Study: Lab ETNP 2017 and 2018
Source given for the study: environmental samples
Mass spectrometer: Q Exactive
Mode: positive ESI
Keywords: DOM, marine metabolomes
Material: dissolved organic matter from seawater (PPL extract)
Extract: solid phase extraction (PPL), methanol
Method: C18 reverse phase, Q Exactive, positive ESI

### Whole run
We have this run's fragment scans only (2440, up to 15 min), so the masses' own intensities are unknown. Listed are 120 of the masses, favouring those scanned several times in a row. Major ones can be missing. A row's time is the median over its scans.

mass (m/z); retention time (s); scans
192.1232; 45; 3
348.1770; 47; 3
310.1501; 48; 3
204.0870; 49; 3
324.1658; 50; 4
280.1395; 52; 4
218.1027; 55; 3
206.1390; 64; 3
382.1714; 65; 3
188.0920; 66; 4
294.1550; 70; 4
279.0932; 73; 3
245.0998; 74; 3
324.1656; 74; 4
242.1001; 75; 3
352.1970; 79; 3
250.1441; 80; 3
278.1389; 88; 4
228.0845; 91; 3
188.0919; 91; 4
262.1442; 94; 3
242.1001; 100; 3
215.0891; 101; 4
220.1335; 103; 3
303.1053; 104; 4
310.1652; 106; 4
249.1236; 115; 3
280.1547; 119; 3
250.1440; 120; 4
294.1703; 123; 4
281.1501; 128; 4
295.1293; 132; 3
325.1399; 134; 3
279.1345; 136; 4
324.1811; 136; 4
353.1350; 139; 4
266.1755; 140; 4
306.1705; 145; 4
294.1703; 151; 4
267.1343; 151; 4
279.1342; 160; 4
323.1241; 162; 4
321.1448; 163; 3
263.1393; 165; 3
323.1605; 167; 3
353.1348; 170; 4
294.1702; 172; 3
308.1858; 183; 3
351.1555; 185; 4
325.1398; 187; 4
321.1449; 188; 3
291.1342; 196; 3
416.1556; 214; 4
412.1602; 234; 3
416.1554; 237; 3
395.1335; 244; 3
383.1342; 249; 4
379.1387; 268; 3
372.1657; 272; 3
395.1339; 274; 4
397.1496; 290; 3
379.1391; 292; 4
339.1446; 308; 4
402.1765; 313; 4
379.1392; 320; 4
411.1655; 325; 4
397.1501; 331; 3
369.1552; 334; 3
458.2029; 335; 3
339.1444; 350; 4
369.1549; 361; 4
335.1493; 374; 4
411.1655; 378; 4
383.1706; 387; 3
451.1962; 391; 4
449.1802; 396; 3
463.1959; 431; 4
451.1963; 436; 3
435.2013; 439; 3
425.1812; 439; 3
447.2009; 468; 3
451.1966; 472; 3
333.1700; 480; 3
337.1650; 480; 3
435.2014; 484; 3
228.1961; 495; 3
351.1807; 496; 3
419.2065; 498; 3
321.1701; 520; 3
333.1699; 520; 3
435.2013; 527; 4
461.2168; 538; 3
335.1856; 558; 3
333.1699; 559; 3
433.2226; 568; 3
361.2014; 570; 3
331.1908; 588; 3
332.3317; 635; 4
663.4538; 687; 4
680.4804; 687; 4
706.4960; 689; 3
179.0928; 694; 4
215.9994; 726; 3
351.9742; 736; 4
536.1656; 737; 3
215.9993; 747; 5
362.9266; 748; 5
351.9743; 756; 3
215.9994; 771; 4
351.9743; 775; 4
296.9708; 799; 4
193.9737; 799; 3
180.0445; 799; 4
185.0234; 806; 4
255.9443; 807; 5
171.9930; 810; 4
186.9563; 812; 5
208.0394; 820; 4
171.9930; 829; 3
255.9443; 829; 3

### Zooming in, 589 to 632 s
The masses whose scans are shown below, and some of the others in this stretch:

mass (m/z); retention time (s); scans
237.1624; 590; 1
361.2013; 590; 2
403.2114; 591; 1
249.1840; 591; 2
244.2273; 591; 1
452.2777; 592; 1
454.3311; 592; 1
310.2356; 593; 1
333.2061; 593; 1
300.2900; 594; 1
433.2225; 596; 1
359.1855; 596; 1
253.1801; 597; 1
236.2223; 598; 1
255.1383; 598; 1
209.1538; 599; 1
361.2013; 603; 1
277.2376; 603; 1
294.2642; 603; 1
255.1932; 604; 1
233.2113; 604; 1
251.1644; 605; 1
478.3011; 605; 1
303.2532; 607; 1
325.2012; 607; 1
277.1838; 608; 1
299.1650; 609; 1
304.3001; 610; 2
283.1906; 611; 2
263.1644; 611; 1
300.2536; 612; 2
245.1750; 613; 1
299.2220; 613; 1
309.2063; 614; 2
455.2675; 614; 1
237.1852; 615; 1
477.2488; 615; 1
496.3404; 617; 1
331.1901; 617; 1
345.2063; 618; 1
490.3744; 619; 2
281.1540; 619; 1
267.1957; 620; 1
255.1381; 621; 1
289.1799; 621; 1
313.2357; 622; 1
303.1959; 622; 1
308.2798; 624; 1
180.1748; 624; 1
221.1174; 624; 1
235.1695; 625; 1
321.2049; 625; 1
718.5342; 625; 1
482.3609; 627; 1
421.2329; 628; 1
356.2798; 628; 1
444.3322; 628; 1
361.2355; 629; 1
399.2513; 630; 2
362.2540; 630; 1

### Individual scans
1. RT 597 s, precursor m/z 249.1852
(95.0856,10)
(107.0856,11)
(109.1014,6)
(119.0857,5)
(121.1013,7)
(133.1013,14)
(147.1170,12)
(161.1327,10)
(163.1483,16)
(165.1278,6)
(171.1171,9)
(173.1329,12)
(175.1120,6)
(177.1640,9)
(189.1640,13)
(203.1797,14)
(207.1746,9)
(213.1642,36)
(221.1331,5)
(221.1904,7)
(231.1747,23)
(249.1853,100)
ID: Composition C16H25O2+; not identified further.
Peak assignments:
- 95.0856: C7H11+
- 107.0856: C8H11+
- 109.1014: C8H13+
- 119.0857: C9H11+
- 121.1013: C9H13+
- 133.1013: C10H13+
- 147.1170: C11H15+
- 161.1327: C12H17+
- 163.1483: C12H19+
- 165.1278: C11H17O+
- 171.1171: C13H15+
- 173.1329: C13H17+
- 175.1120: C12H15O+
- 177.1640: C13H21+
- 189.1640: C14H21+
- 203.1797: C15H23+
- 207.1746: C14H23O+
- 213.1642: C16H21+
- 221.1904: C15H25O+
- 231.1747: C16H23O+
- 249.1853: C16H25O2+ precursor

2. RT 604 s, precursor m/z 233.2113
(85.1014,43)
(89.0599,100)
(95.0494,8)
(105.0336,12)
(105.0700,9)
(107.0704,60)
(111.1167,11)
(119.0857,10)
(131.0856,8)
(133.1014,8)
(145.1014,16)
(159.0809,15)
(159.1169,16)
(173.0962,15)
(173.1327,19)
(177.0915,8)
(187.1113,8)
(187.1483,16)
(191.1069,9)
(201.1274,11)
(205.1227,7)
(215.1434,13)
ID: C13H29O3+; most likely C13H28O3 as [M+H]+. No structure assigned. This scan alone may not settle the call.
Peak assignments:
- 85.1014: C6H13+
- 107.0704: C4H11O3+
- 111.1167: C8H15+

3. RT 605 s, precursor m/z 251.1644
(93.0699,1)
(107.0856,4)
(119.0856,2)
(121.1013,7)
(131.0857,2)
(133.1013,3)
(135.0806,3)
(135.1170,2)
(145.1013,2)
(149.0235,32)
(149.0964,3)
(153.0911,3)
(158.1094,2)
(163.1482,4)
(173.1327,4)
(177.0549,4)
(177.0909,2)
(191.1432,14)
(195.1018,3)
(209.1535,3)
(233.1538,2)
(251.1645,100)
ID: C15H23O3+; most likely C15H22O3 as [M+H]+. No structure assigned.

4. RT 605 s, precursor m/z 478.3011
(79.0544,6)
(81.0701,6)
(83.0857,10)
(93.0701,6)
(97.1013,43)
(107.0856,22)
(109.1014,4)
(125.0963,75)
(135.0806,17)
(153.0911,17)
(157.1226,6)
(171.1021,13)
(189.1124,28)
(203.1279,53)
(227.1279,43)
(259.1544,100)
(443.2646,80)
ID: Tentative composition C23H44NO9+.
Peak assignments:
- 79.0544: C6H7+
- 81.0701: C6H9+
- 83.0857: C6H11+
- 93.0701: C7H9+
- 97.1013: C7H13+
- 107.0856: C8H11+
- 109.1014: C8H13+
- 125.0963: C8H13O+
- 135.0806: C9H11O+
- 153.0911: C9H13O2+
- 157.1226: C9H17O2+
- 171.1021: C9H15O3+
- 189.1124: C9H17O4+
- 203.1279: C10H19O4+
- 227.1279: C12H19O4+
- 259.1544: C13H23O5+
- 443.2646: C23H39O8+

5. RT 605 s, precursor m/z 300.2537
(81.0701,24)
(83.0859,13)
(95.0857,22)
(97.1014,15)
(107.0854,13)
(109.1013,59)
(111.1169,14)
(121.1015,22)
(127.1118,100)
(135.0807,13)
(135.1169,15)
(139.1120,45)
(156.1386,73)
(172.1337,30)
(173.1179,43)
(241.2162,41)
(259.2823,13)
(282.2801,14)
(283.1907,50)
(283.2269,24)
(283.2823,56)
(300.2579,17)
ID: Composition C17H34NO3+; not identified further.
Peak assignments:
- 81.0701: C6H9+
- 83.0859: C6H11+
- 95.0857: C7H11+
- 97.1014: C7H13+
- 107.0854: C8H11+
- 109.1013: C8H13+
- 111.1169: C8H15+
- 121.1015: C9H13+
- 127.1118: C8H15O+
- 135.0807: C9H11O+
- 135.1169: C10H15+
- 139.1120: C9H15O+
- 156.1386: C9H18NO+
- 172.1337: C9H18NO2+
- 173.1179: C9H17O3+
- 241.2162: C15H29O2+
- 283.2269: C17H31O3+

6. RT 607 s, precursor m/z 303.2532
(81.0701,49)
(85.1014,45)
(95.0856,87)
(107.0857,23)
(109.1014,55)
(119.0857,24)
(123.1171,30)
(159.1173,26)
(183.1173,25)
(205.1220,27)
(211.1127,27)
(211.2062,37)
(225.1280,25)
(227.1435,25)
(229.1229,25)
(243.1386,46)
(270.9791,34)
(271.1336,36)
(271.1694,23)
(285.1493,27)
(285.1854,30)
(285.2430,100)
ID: A weak lead: MG 14:0, C17H34O4, [M+H]+.
Peak assignments:
- 81.0701: C6H9+
- 85.1014: C6H13+
- 95.0856: C7H11+
- 107.0857: C8H11+
- 109.1014: C8H13+
- 119.0857: C9H11+
- 123.1171: C9H15+
- 159.1173: C12H15+
- 211.2062: C14H27O+
- 285.2430: C17H33O3+

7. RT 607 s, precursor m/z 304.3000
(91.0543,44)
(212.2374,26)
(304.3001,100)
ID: [M]+ of C21H38N: Benzododecinium, CCCCCCCCCCCC[N+](C)(C)Cc1ccccc1, or an isomer much like it.
Peak assignments:
- 91.0543: C7H7+
- 212.2374: C14H30N+
- 304.3001: C21H38N+ precursor

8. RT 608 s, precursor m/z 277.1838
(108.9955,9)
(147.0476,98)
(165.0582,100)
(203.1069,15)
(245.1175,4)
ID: Formula candidates: C14H29O3S+ 0.20. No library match.

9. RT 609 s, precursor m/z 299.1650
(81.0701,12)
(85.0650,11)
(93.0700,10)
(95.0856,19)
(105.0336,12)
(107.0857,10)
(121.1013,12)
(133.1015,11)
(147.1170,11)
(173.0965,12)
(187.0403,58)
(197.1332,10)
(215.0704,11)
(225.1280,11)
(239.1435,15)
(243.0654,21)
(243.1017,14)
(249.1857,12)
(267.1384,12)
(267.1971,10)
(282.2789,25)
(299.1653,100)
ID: Probably not a sample metabolite as such: calcium adduct ion, CaC14H26N3Na+.

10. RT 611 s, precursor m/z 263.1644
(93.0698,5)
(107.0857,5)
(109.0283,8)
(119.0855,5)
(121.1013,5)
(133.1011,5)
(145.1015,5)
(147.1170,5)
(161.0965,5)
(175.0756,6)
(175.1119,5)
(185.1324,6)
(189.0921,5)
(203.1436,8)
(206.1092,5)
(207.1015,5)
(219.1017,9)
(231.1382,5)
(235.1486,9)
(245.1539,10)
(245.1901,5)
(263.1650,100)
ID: C16H23O3+; most likely C16H22O3 as [M+H]+. No structure assigned.
Peak assignments:
- 93.0698: C7H9+
- 107.0857: C8H11+
- 109.0283: C6H5O2+
- 119.0855: C9H11+
- 121.1013: C9H13+
- 133.1011: C10H13+
- 145.1015: C11H13+
- 147.1170: C11H15+
- 161.0965: C11H13O+
- 175.0756: C11H11O2+
- 175.1119: C12H15O+
- 185.1324: C14H17+
- 189.0921: C12H13O2+
- 203.1436: C14H19O+
- 207.1015: C12H15O3+
- 219.1017: C13H15O3+
- 231.1382: C15H19O2+
- 245.1539: C16H21O2+
- 263.1650: C16H23O3+ precursor

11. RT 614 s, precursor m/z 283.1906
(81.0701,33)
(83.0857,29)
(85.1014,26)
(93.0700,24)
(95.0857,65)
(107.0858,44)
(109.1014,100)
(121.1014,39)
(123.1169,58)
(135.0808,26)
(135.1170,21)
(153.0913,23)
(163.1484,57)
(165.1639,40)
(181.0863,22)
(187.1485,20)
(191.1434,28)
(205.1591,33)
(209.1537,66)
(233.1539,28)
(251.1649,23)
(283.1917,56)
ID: C16H27O4+; most likely C16H26O4 as [M+H]+. No structure assigned.
Peak assignments:
- 81.0701: C6H9+
- 83.0857: C6H11+
- 85.1014: C6H13+
- 93.0700: C7H9+
- 95.0857: C7H11+
- 107.0858: C8H11+
- 109.1014: C8H13+
- 121.1014: C9H13+
- 123.1169: C9H15+
- 135.0808: C9H11O+
- 135.1170: C10H15+
- 153.0913: C9H13O2+
- 163.1484: C12H19+
- 165.1639: C12H21+
- 181.0863: C10H13O3+
- 187.1485: C14H19+
- 191.1434: C13H19O+
- 205.1591: C14H21O+
- 209.1537: C13H21O2+
- 233.1539: C15H21O2+
- 251.1649: C15H23O3+
- 283.1917: C16H27O4+ precursor

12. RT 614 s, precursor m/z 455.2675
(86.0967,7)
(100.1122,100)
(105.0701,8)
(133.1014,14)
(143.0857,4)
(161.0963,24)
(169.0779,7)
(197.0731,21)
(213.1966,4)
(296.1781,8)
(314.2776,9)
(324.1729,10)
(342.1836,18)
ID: Fragments with one fitting formula: 133.1014 C10H13+, 105.0701 C8H9+, 100.1122 C6H14N+, 86.0967 C5H12N+. No confident formula. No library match.

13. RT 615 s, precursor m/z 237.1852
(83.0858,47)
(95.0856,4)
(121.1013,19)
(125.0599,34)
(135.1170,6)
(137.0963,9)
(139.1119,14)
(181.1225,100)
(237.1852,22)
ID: C15H25O2+; most likely C15H24O2 as [M+H]+. No structure assigned. Class: Prenol lipids.
Structure candidates for C15H24O2 [M+H]+, most likely first:
- BHT-OH, CC1(O)C=C(C(C)(C)C)C(=O)C(C(C)(C)C)=C1: 10%
- something else: 90%
Peak assignments:
- 83.0858: C6H11+
- 95.0856: C7H11+
- 121.1013: C9H13+
- 125.0599: C7H9O2+
- 135.1170: C10H15+
- 137.0963: C9H13O+
- 139.1119: C9H15O+
- 181.1225: C11H17O2+
- 237.1852: C15H25O2+ precursor

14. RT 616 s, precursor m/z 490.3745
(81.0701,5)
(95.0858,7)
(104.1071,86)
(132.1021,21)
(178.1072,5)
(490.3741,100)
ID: Likely LDGCC 16:0, CCCCCCCCCCCCCCCC(=O)OCC(O)COC(OCC[N+](C)(C)C)C(=O)[O-] or a close isomer (C26H51NO7, [M+H]+).
Peak assignments:
- 81.0701: C6H9+
- 95.0858: C7H11+
- 104.1071: C5H14NO+
- 132.1021: C6H14NO2+
- 178.1072: C7H16NO4+
- 490.3741: C26H52NO7+ precursor

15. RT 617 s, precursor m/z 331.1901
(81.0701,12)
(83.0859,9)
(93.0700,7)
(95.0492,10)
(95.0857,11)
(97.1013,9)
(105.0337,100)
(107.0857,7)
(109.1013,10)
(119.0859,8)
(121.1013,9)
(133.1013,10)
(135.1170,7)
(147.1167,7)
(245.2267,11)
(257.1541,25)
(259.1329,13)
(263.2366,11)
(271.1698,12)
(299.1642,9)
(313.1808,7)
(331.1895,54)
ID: Tentative composition C20H27O4+.
Peak assignments:
- 81.0701: C6H9+
- 83.0859: C6H11+
- 93.0700: C7H9+
- 95.0492: C6H7O+
- 95.0857: C7H11+
- 97.1013: C7H13+
- 105.0337: C7H5O+
- 107.0857: C8H11+
- 109.1013: C8H13+
- 119.0859: C9H11+
- 121.1013: C9H13+
- 133.1013: C10H13+
- 135.1170: C10H15+
- 147.1167: C11H15+
- 257.1541: C17H21O2+
- 259.1329: C16H19O3+
- 271.1698: C18H23O2+
- 299.1642: C19H23O3+
- 313.1808: C20H25O3+
- 331.1895: C20H27O4+ precursor

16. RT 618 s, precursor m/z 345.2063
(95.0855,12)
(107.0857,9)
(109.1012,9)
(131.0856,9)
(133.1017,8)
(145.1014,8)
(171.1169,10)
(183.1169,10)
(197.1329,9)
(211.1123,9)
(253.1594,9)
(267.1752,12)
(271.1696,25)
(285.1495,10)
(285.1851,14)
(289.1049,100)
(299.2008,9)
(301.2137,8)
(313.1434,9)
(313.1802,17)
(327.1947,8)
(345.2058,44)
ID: Composition C21H29O4+; not identified further.

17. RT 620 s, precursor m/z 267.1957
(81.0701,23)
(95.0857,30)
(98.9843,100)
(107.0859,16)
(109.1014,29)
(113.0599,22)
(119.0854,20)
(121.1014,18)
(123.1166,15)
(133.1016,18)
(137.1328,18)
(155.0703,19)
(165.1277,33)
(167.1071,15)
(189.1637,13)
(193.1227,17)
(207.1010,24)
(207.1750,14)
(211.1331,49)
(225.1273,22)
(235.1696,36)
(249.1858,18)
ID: C16H27O3+; most likely C16H26O3 as [M+H]+. No structure assigned.
Peak assignments:
- 81.0701: C6H9+
- 95.0857: C7H11+
- 107.0859: C8H11+
- 109.1014: C8H13+
- 113.0599: C6H9O2+
- 119.0854: C9H11+
- 121.1014: C9H13+
- 123.1166: C9H15+
- 133.1016: C10H13+
- 137.1328: C10H17+
- 155.0703: C8H11O3+
- 165.1277: C11H17O+
- 167.1071: C10H15O2+
- 189.1637: C14H21+
- 193.1227: C12H17O2+
- 207.1750: C14H23O+
- 211.1331: C12H19O3+
- 235.1696: C15H23O2+
- 249.1858: C16H25O2+

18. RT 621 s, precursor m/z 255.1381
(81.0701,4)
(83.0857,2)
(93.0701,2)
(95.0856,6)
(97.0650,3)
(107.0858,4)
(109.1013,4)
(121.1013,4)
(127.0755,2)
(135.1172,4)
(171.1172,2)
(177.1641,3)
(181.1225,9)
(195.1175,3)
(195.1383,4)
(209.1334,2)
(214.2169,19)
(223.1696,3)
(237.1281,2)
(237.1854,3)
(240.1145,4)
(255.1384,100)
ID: Composition C17H19O2+; not identified further.
Peak assignments:
- 81.0701: C6H9+
- 83.0857: C6H11+
- 93.0701: C7H9+
- 95.0856: C7H11+
- 97.0650: C6H9O+
- 107.0858: C8H11+
- 109.1013: C8H13+
- 121.1013: C9H13+
- 127.0755: C7H11O2+
- 135.1172: C10H15+
- 171.1172: C13H15+
- 195.1175: C15H15+
- 209.1334: C16H17+
- 237.1281: C17H17O+
- 240.1145: C16H16O2+•
- 255.1384: C17H19O2+ precursor

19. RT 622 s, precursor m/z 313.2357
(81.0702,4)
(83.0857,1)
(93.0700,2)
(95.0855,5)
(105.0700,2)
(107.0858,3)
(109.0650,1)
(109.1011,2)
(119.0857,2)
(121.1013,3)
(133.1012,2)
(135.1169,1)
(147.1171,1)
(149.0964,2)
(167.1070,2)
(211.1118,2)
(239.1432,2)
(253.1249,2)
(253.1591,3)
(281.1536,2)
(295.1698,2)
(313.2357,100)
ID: C16H34NaO4+; most likely C16H34O4 as [M+Na]+. No structure assigned. This ion alone may not settle the call.
Peak assignments:
- 81.0702: C6H9+
- 83.0857: C6H11+
- 93.0700: C7H9+
- 95.0855: C7H11+
- 105.0700: C8H9+
- 107.0858: C8H11+
- 109.0650: C7H9O+
- 109.1011: C8H13+
- 119.0857: C9H11+
- 121.1013: C9H13+
- 133.1012: C10H13+
- 135.1169: C10H15+
- 147.1171: C11H15+
- 313.2357: C16H34NaO4+ precursor

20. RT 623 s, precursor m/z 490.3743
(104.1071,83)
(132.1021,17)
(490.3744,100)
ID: Composition C26H52NO7+; not identified further.
Peak assignments:
- 104.1071: C5H14NO+
- 132.1021: C6H14NO2+
- 490.3744: C26H52NO7+ precursor

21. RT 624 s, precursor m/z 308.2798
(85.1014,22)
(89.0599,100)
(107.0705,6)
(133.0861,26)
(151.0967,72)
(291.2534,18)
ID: Elutes with scan 19, and together they fit one molecule, C16H34O4, as [M+Na]+ there and [M+NH4]+ here. Tentatively 2-[2-(2-decoxyethoxy)ethoxy]ethanol, CCCCCCCCCCOCCOCCOCCO or a related isomer (C16H34O4, [M+NH4]+).
Peak assignments:
- 85.1014: C6H13+
- 107.0705: C4H11O3+
- 151.0967: C6H15O4+
- 291.2534: C16H35O4+

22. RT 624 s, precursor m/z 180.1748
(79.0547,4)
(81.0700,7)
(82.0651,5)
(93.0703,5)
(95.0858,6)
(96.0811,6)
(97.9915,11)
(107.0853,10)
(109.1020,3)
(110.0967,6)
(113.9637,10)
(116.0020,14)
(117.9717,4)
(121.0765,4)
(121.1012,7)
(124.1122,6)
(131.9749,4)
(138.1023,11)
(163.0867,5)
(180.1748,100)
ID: C12H22N+; most likely C12H21N as [M+H]+. No structure assigned.
Structure candidates for C12H21N [M+H]+, most likely first:
- rimantadine, CC(N)C12CC3CC(CC(C3)C1)C2: 29%
- something else: 71%
Peak assignments:
- 79.0547: C6H7+
- 81.0700: C6H9+
- 82.0651: C5H8N+
- 93.0703: C7H9+
- 95.0858: C7H11+
- 96.0811: C6H10N+
- 107.0853: C8H11+
- 109.1020: C8H13+
- 110.0967: C7H12N+
- 121.1012: C9H13+
- 124.1122: C8H14N+
- 180.1748: C12H22N+ precursor

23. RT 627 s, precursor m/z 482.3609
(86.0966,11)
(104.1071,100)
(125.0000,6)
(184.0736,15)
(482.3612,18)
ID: Probably LPC O-16:0, C24H52NO6P, as [M+H]+.
Peak assignments:
- 86.0966: C5H12N+
- 104.1071: C5H14NO+
- 125.0000: C2H6O4P+
- 184.0736: C5H15NO4P+
- 482.3612: C24H53NO6P+ precursor

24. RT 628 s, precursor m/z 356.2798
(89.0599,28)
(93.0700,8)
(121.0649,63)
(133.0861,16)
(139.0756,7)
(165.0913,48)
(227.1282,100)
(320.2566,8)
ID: Tentatively CC(C)(C)CC(C)(C)c1ccc(OCCOCCOCCO)cc1 (C20H34O4, [M+NH4]+).
Structure candidates for C20H34O4 [M+NH4]+, most likely first:
- CC(C)(C)CC(C)(C)c1ccc(OCCOCCOCCO)cc1: 63%
- CCCCCC(C)(C)c1ccc(OCCOCCOCCO)cc1: 6%
- something else: 31%
Peak assignments:
- 93.0700: C7H9+
- 121.0649: C8H9O+
- 139.0756: C8H11O2+
- 165.0913: C10H13O2+
- 227.1282: C12H19O4+

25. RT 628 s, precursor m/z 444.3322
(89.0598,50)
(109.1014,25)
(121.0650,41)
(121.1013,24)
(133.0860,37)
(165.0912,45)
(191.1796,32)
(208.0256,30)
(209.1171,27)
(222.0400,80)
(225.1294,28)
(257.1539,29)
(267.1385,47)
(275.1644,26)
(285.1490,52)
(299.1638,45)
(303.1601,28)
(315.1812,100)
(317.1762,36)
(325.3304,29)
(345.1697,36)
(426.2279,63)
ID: C24H46NO6+; most likely C24H42O6 as [M+NH4]+. No structure assigned.
Peak assignments:
- 109.1014: C8H13+
- 121.0650: C8H9O+
- 121.1013: C9H13+
- 165.0912: C10H13O2+
- 191.1796: C14H23+
- 209.1171: C12H17O3+
- 315.1812: C16H27O6+

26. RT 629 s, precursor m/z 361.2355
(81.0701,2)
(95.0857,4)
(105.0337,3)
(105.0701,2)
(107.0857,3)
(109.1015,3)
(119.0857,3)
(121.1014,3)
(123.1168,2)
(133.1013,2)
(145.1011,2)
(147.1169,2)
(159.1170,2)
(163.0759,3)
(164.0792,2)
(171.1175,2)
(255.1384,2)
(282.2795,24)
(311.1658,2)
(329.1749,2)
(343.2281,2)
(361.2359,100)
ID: Appears at about the same time as scan 24, and together they fit one molecule, C20H34O4, as [M+NH4]+ there and [M+Na]+ here. That would make the ion C20H34NaO4+.

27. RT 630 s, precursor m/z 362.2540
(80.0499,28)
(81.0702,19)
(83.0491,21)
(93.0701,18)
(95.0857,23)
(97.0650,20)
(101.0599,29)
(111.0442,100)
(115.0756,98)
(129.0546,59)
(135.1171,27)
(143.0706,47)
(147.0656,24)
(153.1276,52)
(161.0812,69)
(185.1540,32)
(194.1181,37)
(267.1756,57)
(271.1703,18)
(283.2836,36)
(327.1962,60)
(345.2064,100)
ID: Composition C18H36NO6+; not identified further.
Peak assignments:
- 81.0702: C6H9+
- 83.0491: C5H7O+
- 93.0701: C7H9+
- 95.0857: C7H11+
- 97.0650: C6H9O+
- 101.0599: C5H9O2+
- 111.0442: C6H7O2+
- 115.0756: C6H11O2+
- 129.0546: C6H9O3+
- 135.1171: C10H15+
- 143.0706: C7H11O3+
- 147.0656: C6H11O4+
- 153.1276: C10H17O+
- 161.0812: C7H13O4+
- 185.1540: C11H21O2+
- 194.1181: C11H16NO2+

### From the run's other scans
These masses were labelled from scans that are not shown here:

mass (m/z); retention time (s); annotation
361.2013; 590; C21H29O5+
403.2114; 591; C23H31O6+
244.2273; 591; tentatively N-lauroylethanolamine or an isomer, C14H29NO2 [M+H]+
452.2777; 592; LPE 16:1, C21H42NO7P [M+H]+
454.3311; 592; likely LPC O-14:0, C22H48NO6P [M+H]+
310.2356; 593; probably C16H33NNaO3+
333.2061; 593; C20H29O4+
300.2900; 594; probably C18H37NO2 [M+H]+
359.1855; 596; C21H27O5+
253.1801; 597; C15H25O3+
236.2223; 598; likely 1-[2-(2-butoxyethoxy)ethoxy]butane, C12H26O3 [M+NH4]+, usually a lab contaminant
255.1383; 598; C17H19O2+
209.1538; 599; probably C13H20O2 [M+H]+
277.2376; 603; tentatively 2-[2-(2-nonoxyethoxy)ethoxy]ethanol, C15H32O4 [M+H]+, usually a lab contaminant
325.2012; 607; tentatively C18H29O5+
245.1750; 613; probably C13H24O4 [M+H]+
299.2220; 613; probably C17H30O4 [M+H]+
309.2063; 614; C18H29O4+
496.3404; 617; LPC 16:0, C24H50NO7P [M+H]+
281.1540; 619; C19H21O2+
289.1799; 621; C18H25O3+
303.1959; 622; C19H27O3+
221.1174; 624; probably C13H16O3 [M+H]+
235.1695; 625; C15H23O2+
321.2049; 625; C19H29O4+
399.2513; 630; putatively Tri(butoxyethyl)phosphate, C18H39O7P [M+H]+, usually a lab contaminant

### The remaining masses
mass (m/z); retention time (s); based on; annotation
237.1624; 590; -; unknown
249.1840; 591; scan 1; C16H25O2+
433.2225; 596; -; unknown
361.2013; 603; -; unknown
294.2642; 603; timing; probably [M+NH4]+ of the molecule that gives 277.2376 (tentatively 2-[2-(2-nonoxyethoxy)ethoxy]ethanol), usually a lab contaminant
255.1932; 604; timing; probably [M+Na]+ of the molecule that gives 233.2113 (C13H28O3)
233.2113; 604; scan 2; probably C13H28O3 [M+H]+
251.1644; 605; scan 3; probably C15H22O3 [M+H]+
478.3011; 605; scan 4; tentatively C23H44NO9+
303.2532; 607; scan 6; tentatively MG 14:0, C17H34O4 [M+H]+
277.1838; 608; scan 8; unknown
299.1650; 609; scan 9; probably a calcium adduct ion
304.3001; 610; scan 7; Benzododecinium or an isomer, C21H38N [M]+, usually a lab contaminant
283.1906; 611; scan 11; probably C16H26O4 [M+H]+
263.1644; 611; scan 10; probably C16H22O3 [M+H]+
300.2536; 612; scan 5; C17H34NO3+
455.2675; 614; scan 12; unknown
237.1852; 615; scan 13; probably C15H24O2 [M+H]+
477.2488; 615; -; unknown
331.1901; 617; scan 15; tentatively C20H27O4+
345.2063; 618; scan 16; probably C21H29O4+
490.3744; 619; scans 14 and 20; likely LDGCC 16:0 or an isomer, C26H51NO7 [M+H]+
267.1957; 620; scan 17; probably C16H26O3 [M+H]+
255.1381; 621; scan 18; C17H19O2+
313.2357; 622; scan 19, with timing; probably [M+Na]+ of the molecule that gives 308.2798 (tentatively 2-[2-(2-decoxyethoxy)ethoxy]ethanol or an isomer), usually a lab contaminant
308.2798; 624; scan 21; tentatively 2-[2-(2-decoxyethoxy)ethoxy]ethanol or an isomer, C16H34O4 [M+NH4]+, usually a lab contaminant
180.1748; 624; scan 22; probably C12H21N [M+H]+
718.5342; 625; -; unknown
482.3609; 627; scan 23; likely LPC O-16:0, C24H52NO6P [M+H]+
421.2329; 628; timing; probably [M+Na]+ of the molecule that gives 399.2513 (putatively Tri(butoxyethyl)phosphate), usually a lab contaminant
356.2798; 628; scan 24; tentatively CC(C)(C)CC(C)(C)c1ccc(OCCOCCOCCO)cc1, C20H34O4 [M+NH4]+, usually a lab contaminant
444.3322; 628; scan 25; probably C24H42O6 [M+NH4]+
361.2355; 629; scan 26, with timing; probably [M+Na]+ of the molecule that gives 356.2798 (tentatively CC(C)(C)CC(C)(C)c1ccc(OCCOCCOCCO)cc1), usually a lab contaminant
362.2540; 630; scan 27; C18H36NO6+

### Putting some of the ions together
- At 603 s, 2 masses probably come from one molecule, tentatively 2-[2-(2-nonoxyethoxy)ethoxy]ethanol (C15H32O4), usually a lab contaminant: 277.2376 [M+H]+ and 294.2642 [M+NH4]+.
- At 604 s, 2 masses probably come from one molecule, C13H28O3: 233.2113 [M+H]+ and 255.1932 [M+Na]+.
- At 624 s, 2 masses probably come from one molecule, tentatively 2-[2-(2-decoxyethoxy)ethoxy]ethanol or an isomer (C16H34O4), usually a lab contaminant: 308.2798 [M+NH4]+ and 313.2357 [M+Na]+.
- At 628 s, 2 masses probably come from one molecule, tentatively CC(C)(C)CC(C)(C)c1ccc(OCCOCCOCCO)cc1 (C20H34O4), usually a lab contaminant: 356.2798 [M+NH4]+ and 361.2355 [M+Na]+.
- At 630 s, 2 masses probably come from one molecule, putatively Tri(butoxyethyl)phosphate (C18H39O7P), usually a lab contaminant: 399.2513 [M+H]+ and 421.2329 [M+Na]+.